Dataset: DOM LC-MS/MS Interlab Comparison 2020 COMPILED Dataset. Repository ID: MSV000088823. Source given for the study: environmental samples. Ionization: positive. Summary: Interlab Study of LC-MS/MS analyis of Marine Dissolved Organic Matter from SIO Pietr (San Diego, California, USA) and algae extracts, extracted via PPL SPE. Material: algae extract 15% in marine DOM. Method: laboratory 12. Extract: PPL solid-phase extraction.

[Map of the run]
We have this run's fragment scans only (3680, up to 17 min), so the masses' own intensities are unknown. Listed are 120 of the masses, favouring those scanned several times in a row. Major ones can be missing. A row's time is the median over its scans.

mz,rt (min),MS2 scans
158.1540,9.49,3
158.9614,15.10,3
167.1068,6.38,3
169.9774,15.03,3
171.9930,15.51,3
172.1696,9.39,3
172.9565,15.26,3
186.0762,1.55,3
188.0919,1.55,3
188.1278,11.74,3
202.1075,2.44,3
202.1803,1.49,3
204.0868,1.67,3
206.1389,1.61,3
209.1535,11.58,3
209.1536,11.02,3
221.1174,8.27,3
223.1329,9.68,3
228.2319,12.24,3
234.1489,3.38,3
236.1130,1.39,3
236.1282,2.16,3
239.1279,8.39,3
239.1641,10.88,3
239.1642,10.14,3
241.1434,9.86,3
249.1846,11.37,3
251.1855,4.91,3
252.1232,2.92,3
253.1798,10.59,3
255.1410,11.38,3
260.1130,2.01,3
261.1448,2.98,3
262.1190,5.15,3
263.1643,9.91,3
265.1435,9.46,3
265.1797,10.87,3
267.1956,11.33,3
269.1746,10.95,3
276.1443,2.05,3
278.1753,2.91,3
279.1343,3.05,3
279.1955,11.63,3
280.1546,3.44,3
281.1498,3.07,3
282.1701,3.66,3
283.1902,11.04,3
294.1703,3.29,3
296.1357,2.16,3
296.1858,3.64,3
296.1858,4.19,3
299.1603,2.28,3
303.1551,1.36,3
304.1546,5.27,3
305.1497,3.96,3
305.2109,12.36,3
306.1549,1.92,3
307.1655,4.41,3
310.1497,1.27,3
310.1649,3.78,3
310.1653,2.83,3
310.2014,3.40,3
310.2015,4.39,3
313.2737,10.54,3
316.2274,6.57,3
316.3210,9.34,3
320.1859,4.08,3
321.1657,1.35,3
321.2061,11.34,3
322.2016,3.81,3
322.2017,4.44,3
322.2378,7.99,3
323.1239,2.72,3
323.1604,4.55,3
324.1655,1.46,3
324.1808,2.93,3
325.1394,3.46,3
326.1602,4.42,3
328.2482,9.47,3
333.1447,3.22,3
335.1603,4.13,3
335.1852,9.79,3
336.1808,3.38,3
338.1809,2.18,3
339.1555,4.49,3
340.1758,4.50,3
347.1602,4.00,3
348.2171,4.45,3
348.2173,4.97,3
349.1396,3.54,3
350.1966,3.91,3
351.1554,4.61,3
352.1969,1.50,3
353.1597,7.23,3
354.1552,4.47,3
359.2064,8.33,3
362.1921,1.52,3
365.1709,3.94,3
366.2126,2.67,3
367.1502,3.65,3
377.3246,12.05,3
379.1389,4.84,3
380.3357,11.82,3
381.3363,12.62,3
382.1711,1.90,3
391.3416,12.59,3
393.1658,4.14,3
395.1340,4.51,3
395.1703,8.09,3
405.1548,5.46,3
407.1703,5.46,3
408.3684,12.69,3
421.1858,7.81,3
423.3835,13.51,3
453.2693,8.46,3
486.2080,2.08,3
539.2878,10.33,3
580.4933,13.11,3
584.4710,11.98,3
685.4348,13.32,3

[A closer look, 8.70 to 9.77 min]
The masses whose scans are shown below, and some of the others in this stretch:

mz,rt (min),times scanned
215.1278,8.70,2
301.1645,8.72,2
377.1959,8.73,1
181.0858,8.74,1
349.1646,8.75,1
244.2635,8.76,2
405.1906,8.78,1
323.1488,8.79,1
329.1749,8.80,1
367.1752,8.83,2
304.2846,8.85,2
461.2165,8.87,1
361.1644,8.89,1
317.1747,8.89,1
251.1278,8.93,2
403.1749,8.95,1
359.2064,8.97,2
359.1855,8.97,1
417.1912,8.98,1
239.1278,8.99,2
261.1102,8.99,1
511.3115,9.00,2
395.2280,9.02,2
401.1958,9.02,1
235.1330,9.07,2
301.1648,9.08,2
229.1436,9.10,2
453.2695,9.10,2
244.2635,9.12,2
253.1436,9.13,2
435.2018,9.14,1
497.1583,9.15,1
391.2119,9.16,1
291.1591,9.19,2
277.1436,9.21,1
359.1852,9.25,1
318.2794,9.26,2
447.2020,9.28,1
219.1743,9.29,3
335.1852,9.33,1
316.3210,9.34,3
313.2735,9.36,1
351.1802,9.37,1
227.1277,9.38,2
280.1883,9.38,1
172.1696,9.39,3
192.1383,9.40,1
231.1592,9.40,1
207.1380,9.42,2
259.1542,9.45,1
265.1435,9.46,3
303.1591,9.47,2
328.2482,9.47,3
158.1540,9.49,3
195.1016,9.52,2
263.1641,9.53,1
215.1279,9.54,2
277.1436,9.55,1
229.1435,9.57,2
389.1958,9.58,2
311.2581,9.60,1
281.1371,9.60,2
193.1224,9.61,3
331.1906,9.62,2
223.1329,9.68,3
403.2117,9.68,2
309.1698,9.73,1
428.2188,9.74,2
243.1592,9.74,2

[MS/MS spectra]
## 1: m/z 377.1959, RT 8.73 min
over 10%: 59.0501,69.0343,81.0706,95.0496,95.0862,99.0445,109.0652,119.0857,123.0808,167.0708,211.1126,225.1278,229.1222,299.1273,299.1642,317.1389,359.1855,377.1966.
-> Likely formula C21H28O6 ([M+H]+, ion C21H29O6+). (p = 0.83).
Ranked candidates for C21H28O6 [M+H]+: COC(=O)C1(C)CCCC2(C)C1CC1OC13C(=O)C1(C(C)C)OC1C1OC123 (0.06); COC1C2(C(C)C)OC2C2OC23C2(C)CCC4=C(COC4=O)C2CCC13O (0.06); COC1C(O)(C(C)C)CC2OC23C2(C)CCC4=C(COC4=O)C2CC2OC213 (0.04); something else (0.84)
Peak assignments: m/z 59.0501 C3H7O+; m/z 69.0343 C4H5O+; m/z 81.0706 C6H9+; m/z 95.0496 C6H7O+; m/z 95.0862 C7H11+; m/z 99.0445 C5H7O2+; m/z 109.0652 C7H9O+; m/z 119.0857 C9H11+; m/z 167.0708 C9H11O3+; m/z 211.1126 C15H15O+; m/z 225.1278 C16H17O+; m/z 229.1222 C15H17O2+; m/z 299.1642 C19H23O3+ (C2H6O3 lost); m/z 317.1389 C18H21O5+ (C3H8O lost); m/z 359.1855 C21H27O5+ (H2O lost); m/z 377.1966 precursor

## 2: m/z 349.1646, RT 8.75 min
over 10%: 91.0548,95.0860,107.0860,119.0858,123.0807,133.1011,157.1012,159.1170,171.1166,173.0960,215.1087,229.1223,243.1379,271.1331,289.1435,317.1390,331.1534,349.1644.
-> Likely formula C19H24O6 ([M+H]+, ion C19H25O6+). (p = 0.83).
Ranked candidates for C19H24O6 [M+H]+: COC(=O)C1C2C3(CCC(O)C2(C)C(=O)O3)C2CCC3CC12CC3=O (0.08); CC(C)C1OC(=O)C=C2C3(C)CCC(O)C4(C)C(=O)OC(C34)C3OC213 (0.06); something else (0.86)
Peak assignments: m/z 91.0548 C7H7+; m/z 95.0860 C7H11+; m/z 107.0860 C8H11+; m/z 119.0858 C9H11+; m/z 157.1012 C12H13+; m/z 159.1170 C12H15+; m/z 171.1166 C13H15+; m/z 173.0960 C12H13O+; m/z 229.1223 C15H17O2+; m/z 243.1379 C16H19O2+; m/z 271.1331 C17H19O3+ (C2H6O3 lost); m/z 289.1435 C17H21O4+ (C2H4O2 lost); m/z 317.1390 C18H21O5+ (CH4O lost); m/z 349.1644 precursor

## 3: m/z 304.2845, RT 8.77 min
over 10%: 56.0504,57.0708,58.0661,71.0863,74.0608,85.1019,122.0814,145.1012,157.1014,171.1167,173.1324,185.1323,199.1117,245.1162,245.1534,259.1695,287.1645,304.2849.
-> Best ion formula, uncertain: C17H38NO3+.

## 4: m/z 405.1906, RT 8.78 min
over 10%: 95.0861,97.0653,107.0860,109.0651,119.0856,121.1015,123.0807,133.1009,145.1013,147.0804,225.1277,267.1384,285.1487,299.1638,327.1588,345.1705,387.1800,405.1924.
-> Likely formula C22H28O7 ([M+H]+, ion C22H29O7+). (p = 0.84).
Peak assignments: m/z 95.0861 C7H11+; m/z 97.0653 C6H9O+; m/z 107.0860 C8H11+; m/z 109.0651 C7H9O+; m/z 119.0856 C9H11+; m/z 145.1013 C11H13+; m/z 147.0804 C10H11O+; m/z 225.1277 C16H17O+; m/z 267.1384 C18H19O2+; m/z 285.1487 C18H21O3+; m/z 345.1705 C20H25O5+ (C2H4O2 lost); m/z 387.1800 C22H27O6+ (H2O lost); m/z 405.1924 precursor

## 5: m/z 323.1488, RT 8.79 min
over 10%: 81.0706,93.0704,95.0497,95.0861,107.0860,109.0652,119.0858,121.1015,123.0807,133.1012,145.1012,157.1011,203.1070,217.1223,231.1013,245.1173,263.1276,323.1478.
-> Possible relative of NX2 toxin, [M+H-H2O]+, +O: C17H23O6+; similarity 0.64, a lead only. Tentative formulas, best first: C17H23O6+, score 0.86. If right, neutral C17H22O6, [M+H]+. If C17H23O6+: assigned product ions: 263.1276 C15H19O4+, 245.1173 C15H17O3+, 217.1223 C14H17O2+, 203.1070 C13H15O2+, 157.1011 C12H13+, 145.1012 C11H13+, 119.0858 C9H11+, 109.0652 C7H9O+, 107.0860 C8H11+, 95.0861 C7H11+, 95.0497 C6H7O+, 93.0704 C7H9+, 81.0706 C6H9+. Mass differences fit C2H4O2 to 263.1276.

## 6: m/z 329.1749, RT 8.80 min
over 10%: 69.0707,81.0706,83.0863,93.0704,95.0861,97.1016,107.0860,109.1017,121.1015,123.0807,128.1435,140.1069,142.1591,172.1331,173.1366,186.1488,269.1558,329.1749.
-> Best ion formula, uncertain: C20H25O4+.

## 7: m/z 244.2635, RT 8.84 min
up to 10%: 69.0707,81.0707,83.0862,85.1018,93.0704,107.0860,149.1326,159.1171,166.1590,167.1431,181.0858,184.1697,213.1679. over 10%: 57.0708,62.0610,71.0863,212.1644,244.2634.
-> Likely formula C15H33NO ([M+H]+, ion C15H34NO+). (p = 0.86).
Peak assignments: m/z 57.0708 C4H9+; m/z 62.0610 C2H8NO+; m/z 69.0707 C5H9+; m/z 71.0863 C5H11+; m/z 81.0707 C6H9+; m/z 83.0862 C6H11+; m/z 85.1018 C6H13+; m/z 244.2634 precursor

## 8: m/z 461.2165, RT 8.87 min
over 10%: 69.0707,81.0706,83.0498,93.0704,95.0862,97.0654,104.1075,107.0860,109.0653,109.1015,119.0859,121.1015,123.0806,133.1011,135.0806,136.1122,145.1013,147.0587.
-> Likely formula C25H32O8 ([M+H]+, ion C25H33O8+). (p = 0.84).
Peak assignments: m/z 69.0707 C5H9+; m/z 81.0706 C6H9+; m/z 83.0498 C5H7O+; m/z 93.0704 C7H9+; m/z 95.0862 C7H11+; m/z 97.0654 C6H9O+; m/z 107.0860 C8H11+; m/z 109.0653 C7H9O+; m/z 109.1015 C8H13+; m/z 119.0859 C9H11+; m/z 135.0806 C9H11O+; m/z 145.1013 C11H13+

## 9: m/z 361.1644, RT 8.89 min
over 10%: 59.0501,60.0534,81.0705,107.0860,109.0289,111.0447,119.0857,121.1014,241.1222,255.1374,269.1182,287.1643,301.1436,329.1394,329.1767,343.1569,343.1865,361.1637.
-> Likely formula C20H24O6 ([M+H]+, ion C20H25O6+). (p = 0.85).
Peak assignments: m/z 59.0501 C3H7O+; m/z 81.0705 C6H9+; m/z 107.0860 C8H11+; m/z 109.0289 C6H5O2+; m/z 111.0447 C6H7O2+; m/z 119.0857 C9H11+; m/z 241.1222 C16H17O2+; m/z 269.1182 C17H17O3+ (C3H8O3 lost); m/z 287.1643 C18H23O3+ (C2H2O3 lost); m/z 301.1436 C18H21O4+ (C2H4O2 lost); m/z 329.1394 C19H21O5+ (CH4O lost); m/z 361.1637 precursor

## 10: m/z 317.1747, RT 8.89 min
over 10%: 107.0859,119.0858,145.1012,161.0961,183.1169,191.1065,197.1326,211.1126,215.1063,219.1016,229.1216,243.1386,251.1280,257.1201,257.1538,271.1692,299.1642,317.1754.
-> Ion formula C19H25O4+; adduct and structure open. (p = 1.00).
Peak assignments: m/z 107.0859 C8H11+; m/z 119.0858 C9H11+; m/z 145.1012 C11H13+; m/z 161.0961 C11H13O+; m/z 183.1169 C14H15+; m/z 191.1065 C12H15O2+; m/z 197.1326 C15H17+; m/z 211.1126 C15H15O+; m/z 219.1016 C13H15O3+ (C6H10O lost); m/z 243.1386 C16H19O2+ (C3H6O2 lost); m/z 251.1280 C14H19O4+ (C5H6 lost); m/z 257.1538 C17H21O2+ (C2H4O2 lost); m/z 271.1692 C18H23O2+ (CH2O2 lost); m/z 299.1642 C19H23O3+ (H2O lost); m/z 317.1754 precursor

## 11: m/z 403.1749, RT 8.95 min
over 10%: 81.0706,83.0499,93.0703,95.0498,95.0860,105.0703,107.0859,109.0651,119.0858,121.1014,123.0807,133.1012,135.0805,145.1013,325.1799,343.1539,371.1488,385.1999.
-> Ion formula C22H27O7+; adduct and structure open. (p = 1.00).
Peak assignments: m/z 81.0706 C6H9+; m/z 83.0499 C5H7O+; m/z 93.0703 C7H9+; m/z 95.0498 C6H7O+; m/z 95.0860 C7H11+; m/z 105.0703 C8H9+; m/z 107.0859 C8H11+; m/z 109.0651 C7H9O+; m/z 119.0858 C9H11+; m/z 135.0805 C9H11O+; m/z 145.1013 C11H13+; m/z 325.1799 C21H25O3+ (CH2O4 lost); m/z 343.1539 C20H23O5+ (C2H4O2 lost); m/z 371.1488 C21H23O6+ (CH4O lost)

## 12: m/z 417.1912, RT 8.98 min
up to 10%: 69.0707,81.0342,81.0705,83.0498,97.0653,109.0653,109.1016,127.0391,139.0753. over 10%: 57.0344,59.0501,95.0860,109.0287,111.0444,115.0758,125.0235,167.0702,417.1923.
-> Ion formula C23H29O7+; adduct and structure open. (p = 1.00).
Peak assignments: m/z 57.0344 C3H5O+; m/z 59.0501 C3H7O+; m/z 69.0707 C5H9+; m/z 81.0342 C5H5O+; m/z 81.0705 C6H9+; m/z 83.0498 C5H7O+; m/z 95.0860 C7H11+; m/z 97.0653 C6H9O+; m/z 109.0287 C6H5O2+; m/z 109.0653 C7H9O+; m/z 109.1016 C8H13+; m/z 111.0444 C6H7O2+; m/z 115.0758 C6H11O2+; m/z 125.0235 C6H5O3+; m/z 127.0391 C6H7O3+; m/z 139.0753 C8H11O2+; m/z 167.0702 C9H11O3+; m/z 417.1923 precursor

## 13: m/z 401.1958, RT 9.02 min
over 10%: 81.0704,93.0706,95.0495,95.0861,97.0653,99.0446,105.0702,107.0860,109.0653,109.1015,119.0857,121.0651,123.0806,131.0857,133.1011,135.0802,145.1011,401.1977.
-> Ion formula C23H29O6+; adduct and structure open. (p = 0.96).
Peak assignments: m/z 81.0704 C6H9+; m/z 93.0706 C7H9+; m/z 95.0495 C6H7O+; m/z 95.0861 C7H11+; m/z 97.0653 C6H9O+; m/z 99.0446 C5H7O2+; m/z 105.0702 C8H9+; m/z 107.0860 C8H11+; m/z 109.0653 C7H9O+; m/z 109.1015 C8H13+; m/z 119.0857 C9H11+; m/z 121.0651 C8H9O+; m/z 131.0857 C10H11+; m/z 135.0802 C9H11O+; m/z 145.1011 C11H13+; m/z 401.1977 precursor

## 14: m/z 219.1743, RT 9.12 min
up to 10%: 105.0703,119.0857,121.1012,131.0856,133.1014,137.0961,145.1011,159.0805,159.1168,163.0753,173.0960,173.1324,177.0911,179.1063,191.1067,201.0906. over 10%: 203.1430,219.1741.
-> Ion formula C15H23O+; adduct and structure open. (p = 1.00).
Peak assignments: m/z 105.0703 C8H9+; m/z 119.0857 C9H11+; m/z 131.0856 C10H11+ (C5H12O lost); m/z 137.0961 C9H13O+ (C6H10 lost); m/z 145.1011 C11H13+ (C4H10O lost); m/z 159.1168 C12H15+ (C3H8O lost); m/z 173.1324 C13H17+ (C2H6O lost); m/z 203.1430 C14H19O+ (CH4 lost); m/z 219.1741 precursor

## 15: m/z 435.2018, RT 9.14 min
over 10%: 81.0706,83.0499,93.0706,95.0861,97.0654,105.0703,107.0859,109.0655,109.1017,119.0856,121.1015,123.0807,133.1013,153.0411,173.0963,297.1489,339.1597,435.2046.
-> Best ion formula, uncertain: C23H31O8+. (p = 0.82).
Peak assignments: m/z 81.0706 C6H9+; m/z 83.0499 C5H7O+; m/z 93.0706 C7H9+; m/z 95.0861 C7H11+; m/z 97.0654 C6H9O+; m/z 105.0703 C8H9+; m/z 107.0859 C8H11+; m/z 109.0655 C7H9O+; m/z 109.1017 C8H13+; m/z 119.0856 C9H11+; m/z 173.0963 C12H13O+; m/z 297.1489 C19H21O3+; m/z 339.1597 C21H23O4+; m/z 435.2046 precursor

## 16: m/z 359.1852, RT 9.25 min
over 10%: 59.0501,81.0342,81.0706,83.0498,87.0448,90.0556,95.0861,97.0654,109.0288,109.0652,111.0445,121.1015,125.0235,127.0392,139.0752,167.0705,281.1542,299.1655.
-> Ion formula C21H27O5+; adduct and structure open. (p = 1.00).
Peak assignments: m/z 59.0501 C3H7O+; m/z 81.0342 C5H5O+; m/z 81.0706 C6H9+; m/z 83.0498 C5H7O+; m/z 87.0448 C4H7O2+; m/z 95.0861 C7H11+; m/z 97.0654 C6H9O+; m/z 109.0288 C6H5O2+; m/z 109.0652 C7H9O+; m/z 111.0445 C6H7O2+; m/z 125.0235 C6H5O3+; m/z 127.0392 C6H7O3+; m/z 139.0752 C8H11O2+; m/z 167.0705 C9H11O3+; m/z 281.1542 C19H21O2+ (C2H6O3 lost); m/z 299.1655 C19H23O3+ (C2H4O2 lost)

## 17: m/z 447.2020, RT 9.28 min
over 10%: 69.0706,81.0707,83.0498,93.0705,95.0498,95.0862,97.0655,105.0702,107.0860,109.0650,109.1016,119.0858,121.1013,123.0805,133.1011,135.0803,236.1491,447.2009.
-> Ion formula C24H31O8+; adduct and structure open. (p = 1.00).
Peak assignments: m/z 69.0706 C5H9+; m/z 81.0707 C6H9+; m/z 83.0498 C5H7O+; m/z 93.0705 C7H9+; m/z 95.0498 C6H7O+; m/z 95.0862 C7H11+; m/z 97.0655 C6H9O+; m/z 105.0702 C8H9+; m/z 107.0860 C8H11+; m/z 109.0650 C7H9O+; m/z 109.1016 C8H13+; m/z 119.0858 C9H11+; m/z 135.0803 C9H11O+; m/z 447.2009 precursor

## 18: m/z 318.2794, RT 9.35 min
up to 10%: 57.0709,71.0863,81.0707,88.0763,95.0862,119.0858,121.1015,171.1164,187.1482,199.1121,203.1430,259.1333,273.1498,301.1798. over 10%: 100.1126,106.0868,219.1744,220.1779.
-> Ion formula C21H36NO+; adduct and structure open. (p = 1.00).
Peak assignments: m/z 100.1126 C6H14N+; m/z 219.1744 C15H23O+ (C6H13N lost)

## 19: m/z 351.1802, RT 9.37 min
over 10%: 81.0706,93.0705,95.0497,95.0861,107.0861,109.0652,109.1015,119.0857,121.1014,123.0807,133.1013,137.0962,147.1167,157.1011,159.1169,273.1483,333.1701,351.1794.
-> Ion formula C19H27O6+; adduct and structure open. (p = 1.00).
Peak assignments: m/z 81.0706 C6H9+; m/z 93.0705 C7H9+; m/z 95.0497 C6H7O+; m/z 95.0861 C7H11+; m/z 107.0861 C8H11+; m/z 109.0652 C7H9O+; m/z 109.1015 C8H13+; m/z 119.0857 C9H11+; m/z 137.0962 C9H13O+; m/z 147.1167 C11H15+; m/z 157.1011 C12H13+; m/z 159.1169 C12H15+; m/z 333.1701 C19H25O5+ (H2O lost); m/z 351.1794 precursor

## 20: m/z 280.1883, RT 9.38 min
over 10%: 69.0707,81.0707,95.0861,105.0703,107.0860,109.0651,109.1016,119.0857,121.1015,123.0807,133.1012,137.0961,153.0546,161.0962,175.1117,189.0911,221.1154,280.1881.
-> Ion formula C14H27NNaO3+; adduct and structure open. This ion alone may not settle the call. (p = 0.91).
Peak assignments: m/z 69.0707 C5H9+; m/z 81.0707 C6H9+; m/z 95.0861 C7H11+; m/z 105.0703 C8H9+; m/z 107.0860 C8H11+; m/z 109.0651 C7H9O+; m/z 109.1016 C8H13+; m/z 119.0857 C9H11+; m/z 137.0961 C9H13O+; m/z 161.0962 C11H13O+; m/z 175.1117 C12H15O+; m/z 221.1154 C11H18NaO3+ (C3H9N lost); m/z 280.1881 precursor

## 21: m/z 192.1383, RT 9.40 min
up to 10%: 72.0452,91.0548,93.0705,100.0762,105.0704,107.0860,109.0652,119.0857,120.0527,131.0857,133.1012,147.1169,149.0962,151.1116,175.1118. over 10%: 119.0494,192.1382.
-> Ion formula C12H18NO+; adduct and structure open. (p = 1.00).
Peak assignments: m/z 91.0548 C7H7+; m/z 100.0762 C5H10NO+ (C7H8 lost); m/z 105.0704 C8H9+ (C4H9NO lost); m/z 109.0652 C7H9O+ (C5H9N lost); m/z 119.0494 C8H7O+ (C4H11N lost); m/z 119.0857 C9H11+ (C3H7NO lost); m/z 147.1169 C11H15+ (CH3NO lost); m/z 175.1118 C12H15O+ (NH3 lost); m/z 192.1382 precursor

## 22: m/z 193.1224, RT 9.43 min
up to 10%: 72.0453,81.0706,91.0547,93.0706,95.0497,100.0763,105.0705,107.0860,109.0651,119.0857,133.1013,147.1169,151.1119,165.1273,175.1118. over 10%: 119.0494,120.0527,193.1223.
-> Ion formula C12H17O2+; adduct and structure open. (p = 1.00).
Peak assignments: m/z 91.0547 C7H7+; m/z 95.0497 C6H7O+ (C6H10O lost); m/z 105.0705 C8H9+ (C4H8O2 lost); m/z 109.0651 C7H9O+ (C5H8O lost); m/z 119.0494 C8H7O+ (C4H10O lost); m/z 119.0857 C9H11+ (C3H6O2 lost); m/z 147.1169 C11H15+ (CH2O2 lost); m/z 175.1118 C12H15O+ (H2O lost); m/z 193.1223 precursor

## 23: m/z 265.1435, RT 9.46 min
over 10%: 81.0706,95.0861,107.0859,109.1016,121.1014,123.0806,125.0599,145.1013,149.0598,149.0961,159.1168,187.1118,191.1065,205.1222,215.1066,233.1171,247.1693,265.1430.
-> Ion formula C15H21O4+; adduct and structure open. (p = 1.00).
Peak assignments: m/z 81.0706 C6H9+; m/z 95.0861 C7H11+; m/z 107.0859 C8H11+; m/z 109.1016 C8H13+; m/z 125.0599 C7H9O2+; m/z 145.1013 C11H13+; m/z 149.0598 C9H9O2+; m/z 149.0961 C10H13O+; m/z 159.1168 C12H15+; m/z 187.1118 C13H15O+ (C2H6O3 lost); m/z 191.1065 C12H15O2+ (C3H6O2 lost); m/z 205.1222 C13H17O2+ (C2H4O2 lost); m/z 215.1066 C14H15O2+; m/z 233.1171 C14H17O3+ (CH4O lost); m/z 265.1430 precursor

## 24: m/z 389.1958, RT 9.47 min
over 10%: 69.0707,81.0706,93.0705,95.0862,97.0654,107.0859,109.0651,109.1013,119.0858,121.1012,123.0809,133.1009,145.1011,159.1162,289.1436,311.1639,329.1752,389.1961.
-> Ion formula C22H29O6+; adduct and structure open. (p = 1.00).
Peak assignments: m/z 69.0707 C5H9+; m/z 81.0706 C6H9+; m/z 93.0705 C7H9+; m/z 95.0862 C7H11+; m/z 97.0654 C6H9O+; m/z 107.0859 C8H11+; m/z 109.0651 C7H9O+; m/z 109.1013 C8H13+; m/z 119.0858 C9H11+; m/z 145.1011 C11H13+; m/z 289.1436 C17H21O4+; m/z 311.1639 C20H23O3+ (C2H6O3 lost); m/z 329.1752 C20H25O4+ (C2H4O2 lost); m/z 389.1961 precursor

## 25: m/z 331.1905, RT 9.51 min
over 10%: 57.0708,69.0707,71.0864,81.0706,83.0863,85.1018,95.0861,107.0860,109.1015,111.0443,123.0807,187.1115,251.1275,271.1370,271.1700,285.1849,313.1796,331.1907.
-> Ion formula C20H27O4+; adduct and structure open. (p = 0.99).
Peak assignments: m/z 57.0708 C4H9+; m/z 69.0707 C5H9+; m/z 71.0864 C5H11+; m/z 81.0706 C6H9+; m/z 83.0863 C6H11+; m/z 85.1018 C6H13+; m/z 95.0861 C7H11+; m/z 107.0860 C8H11+; m/z 109.1015 C8H13+; m/z 111.0443 C6H7O2+; m/z 187.1115 C13H15O+; m/z 271.1700 C18H23O2+ (C2H4O2 lost); m/z 285.1849 C19H25O2+ (CH2O2 lost); m/z 313.1796 C20H25O3+ (H2O lost); m/z 331.1907 precursor

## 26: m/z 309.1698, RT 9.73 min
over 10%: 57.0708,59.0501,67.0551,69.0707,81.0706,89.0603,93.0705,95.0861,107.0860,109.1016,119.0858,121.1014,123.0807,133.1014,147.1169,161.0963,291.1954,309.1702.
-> Likely formula C17H24O5 ([M+H]+, ion C17H25O5+). (p = 0.86).
Peak assignments: m/z 57.0708 C4H9+; m/z 59.0501 C3H7O+; m/z 67.0551 C5H7+; m/z 69.0707 C5H9+; m/z 81.0706 C6H9+; m/z 93.0705 C7H9+; m/z 95.0861 C7H11+; m/z 107.0860 C8H11+; m/z 109.1016 C8H13+; m/z 119.0858 C9H11+; m/z 147.1169 C11H15+; m/z 161.0963 C11H13O+; m/z 309.1702 precursor

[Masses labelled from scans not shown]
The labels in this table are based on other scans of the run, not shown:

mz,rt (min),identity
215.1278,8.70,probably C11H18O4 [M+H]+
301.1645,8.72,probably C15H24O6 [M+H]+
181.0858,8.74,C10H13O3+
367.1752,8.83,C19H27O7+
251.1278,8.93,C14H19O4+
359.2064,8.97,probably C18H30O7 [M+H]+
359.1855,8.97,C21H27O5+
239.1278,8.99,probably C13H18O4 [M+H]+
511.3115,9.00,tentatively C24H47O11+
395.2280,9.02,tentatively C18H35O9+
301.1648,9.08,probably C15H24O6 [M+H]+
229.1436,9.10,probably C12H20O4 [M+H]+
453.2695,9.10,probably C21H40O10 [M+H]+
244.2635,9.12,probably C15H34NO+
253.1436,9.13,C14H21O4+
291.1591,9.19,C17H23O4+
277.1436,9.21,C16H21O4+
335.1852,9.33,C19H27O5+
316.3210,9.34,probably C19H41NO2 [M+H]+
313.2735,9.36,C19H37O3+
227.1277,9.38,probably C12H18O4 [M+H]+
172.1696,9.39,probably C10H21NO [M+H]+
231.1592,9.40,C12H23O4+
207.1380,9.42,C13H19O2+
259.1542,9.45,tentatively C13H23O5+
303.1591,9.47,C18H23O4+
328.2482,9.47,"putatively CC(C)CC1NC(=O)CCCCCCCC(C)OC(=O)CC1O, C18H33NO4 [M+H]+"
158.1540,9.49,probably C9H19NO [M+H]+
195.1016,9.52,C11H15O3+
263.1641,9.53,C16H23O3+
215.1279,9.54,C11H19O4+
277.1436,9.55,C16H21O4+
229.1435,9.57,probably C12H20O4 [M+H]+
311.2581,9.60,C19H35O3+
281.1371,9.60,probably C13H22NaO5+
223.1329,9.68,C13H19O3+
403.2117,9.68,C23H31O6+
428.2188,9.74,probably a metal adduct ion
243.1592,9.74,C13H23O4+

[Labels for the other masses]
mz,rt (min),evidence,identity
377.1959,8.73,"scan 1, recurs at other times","probably C21H28O6 [M+H]+ (perhaps background, or a peak's tail)"
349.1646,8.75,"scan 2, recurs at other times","probably C19H24O6 [M+H]+ (perhaps background, or a peak's tail)"
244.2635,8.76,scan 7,probably C15H33NO [M+H]+
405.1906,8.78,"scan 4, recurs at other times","probably C22H28O7 [M+H]+ (perhaps background, or a peak's tail)"
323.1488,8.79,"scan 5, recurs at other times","unknown (perhaps background, or a peak's tail)"
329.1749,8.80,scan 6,tentatively C20H25O4+
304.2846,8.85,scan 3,tentatively C17H38NO3+
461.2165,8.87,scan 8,probably C25H32O8 [M+H]+
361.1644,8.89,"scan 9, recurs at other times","probably C20H24O6 [M+H]+ (perhaps background, or a peak's tail)"
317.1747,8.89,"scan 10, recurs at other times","C19H25O4+ (perhaps background, or a peak's tail)"
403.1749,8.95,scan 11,C22H27O7+
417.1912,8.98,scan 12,C23H29O7+
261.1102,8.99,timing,probably [M+Na]+ of the molecule that gives 239.1278 (C13H18O4)
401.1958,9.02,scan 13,C23H29O6+
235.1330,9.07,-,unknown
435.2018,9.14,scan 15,tentatively C23H31O8+
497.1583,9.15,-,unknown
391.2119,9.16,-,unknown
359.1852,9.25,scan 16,C21H27O5+
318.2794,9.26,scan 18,C21H36NO+
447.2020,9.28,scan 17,C24H31O8+
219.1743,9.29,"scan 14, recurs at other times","C15H23O+ (perhaps background, or a peak's tail)"
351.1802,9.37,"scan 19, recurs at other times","C19H27O6+ (perhaps background, or a peak's tail)"
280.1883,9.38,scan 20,probably C14H27NNaO3+
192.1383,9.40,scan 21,C12H18NO+
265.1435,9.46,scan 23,C15H21O4+
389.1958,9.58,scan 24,C22H29O6+
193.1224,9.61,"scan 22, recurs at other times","C12H17O2+ (perhaps background, or a peak's tail)"
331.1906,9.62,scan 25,C20H27O4+
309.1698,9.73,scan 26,probably C17H24O5 [M+H]+

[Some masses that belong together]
- At 8.99 min, 2 masses probably come from one molecule, C13H18O4: 239.1278 [M+H]+ and 261.1102 [M+Na]+.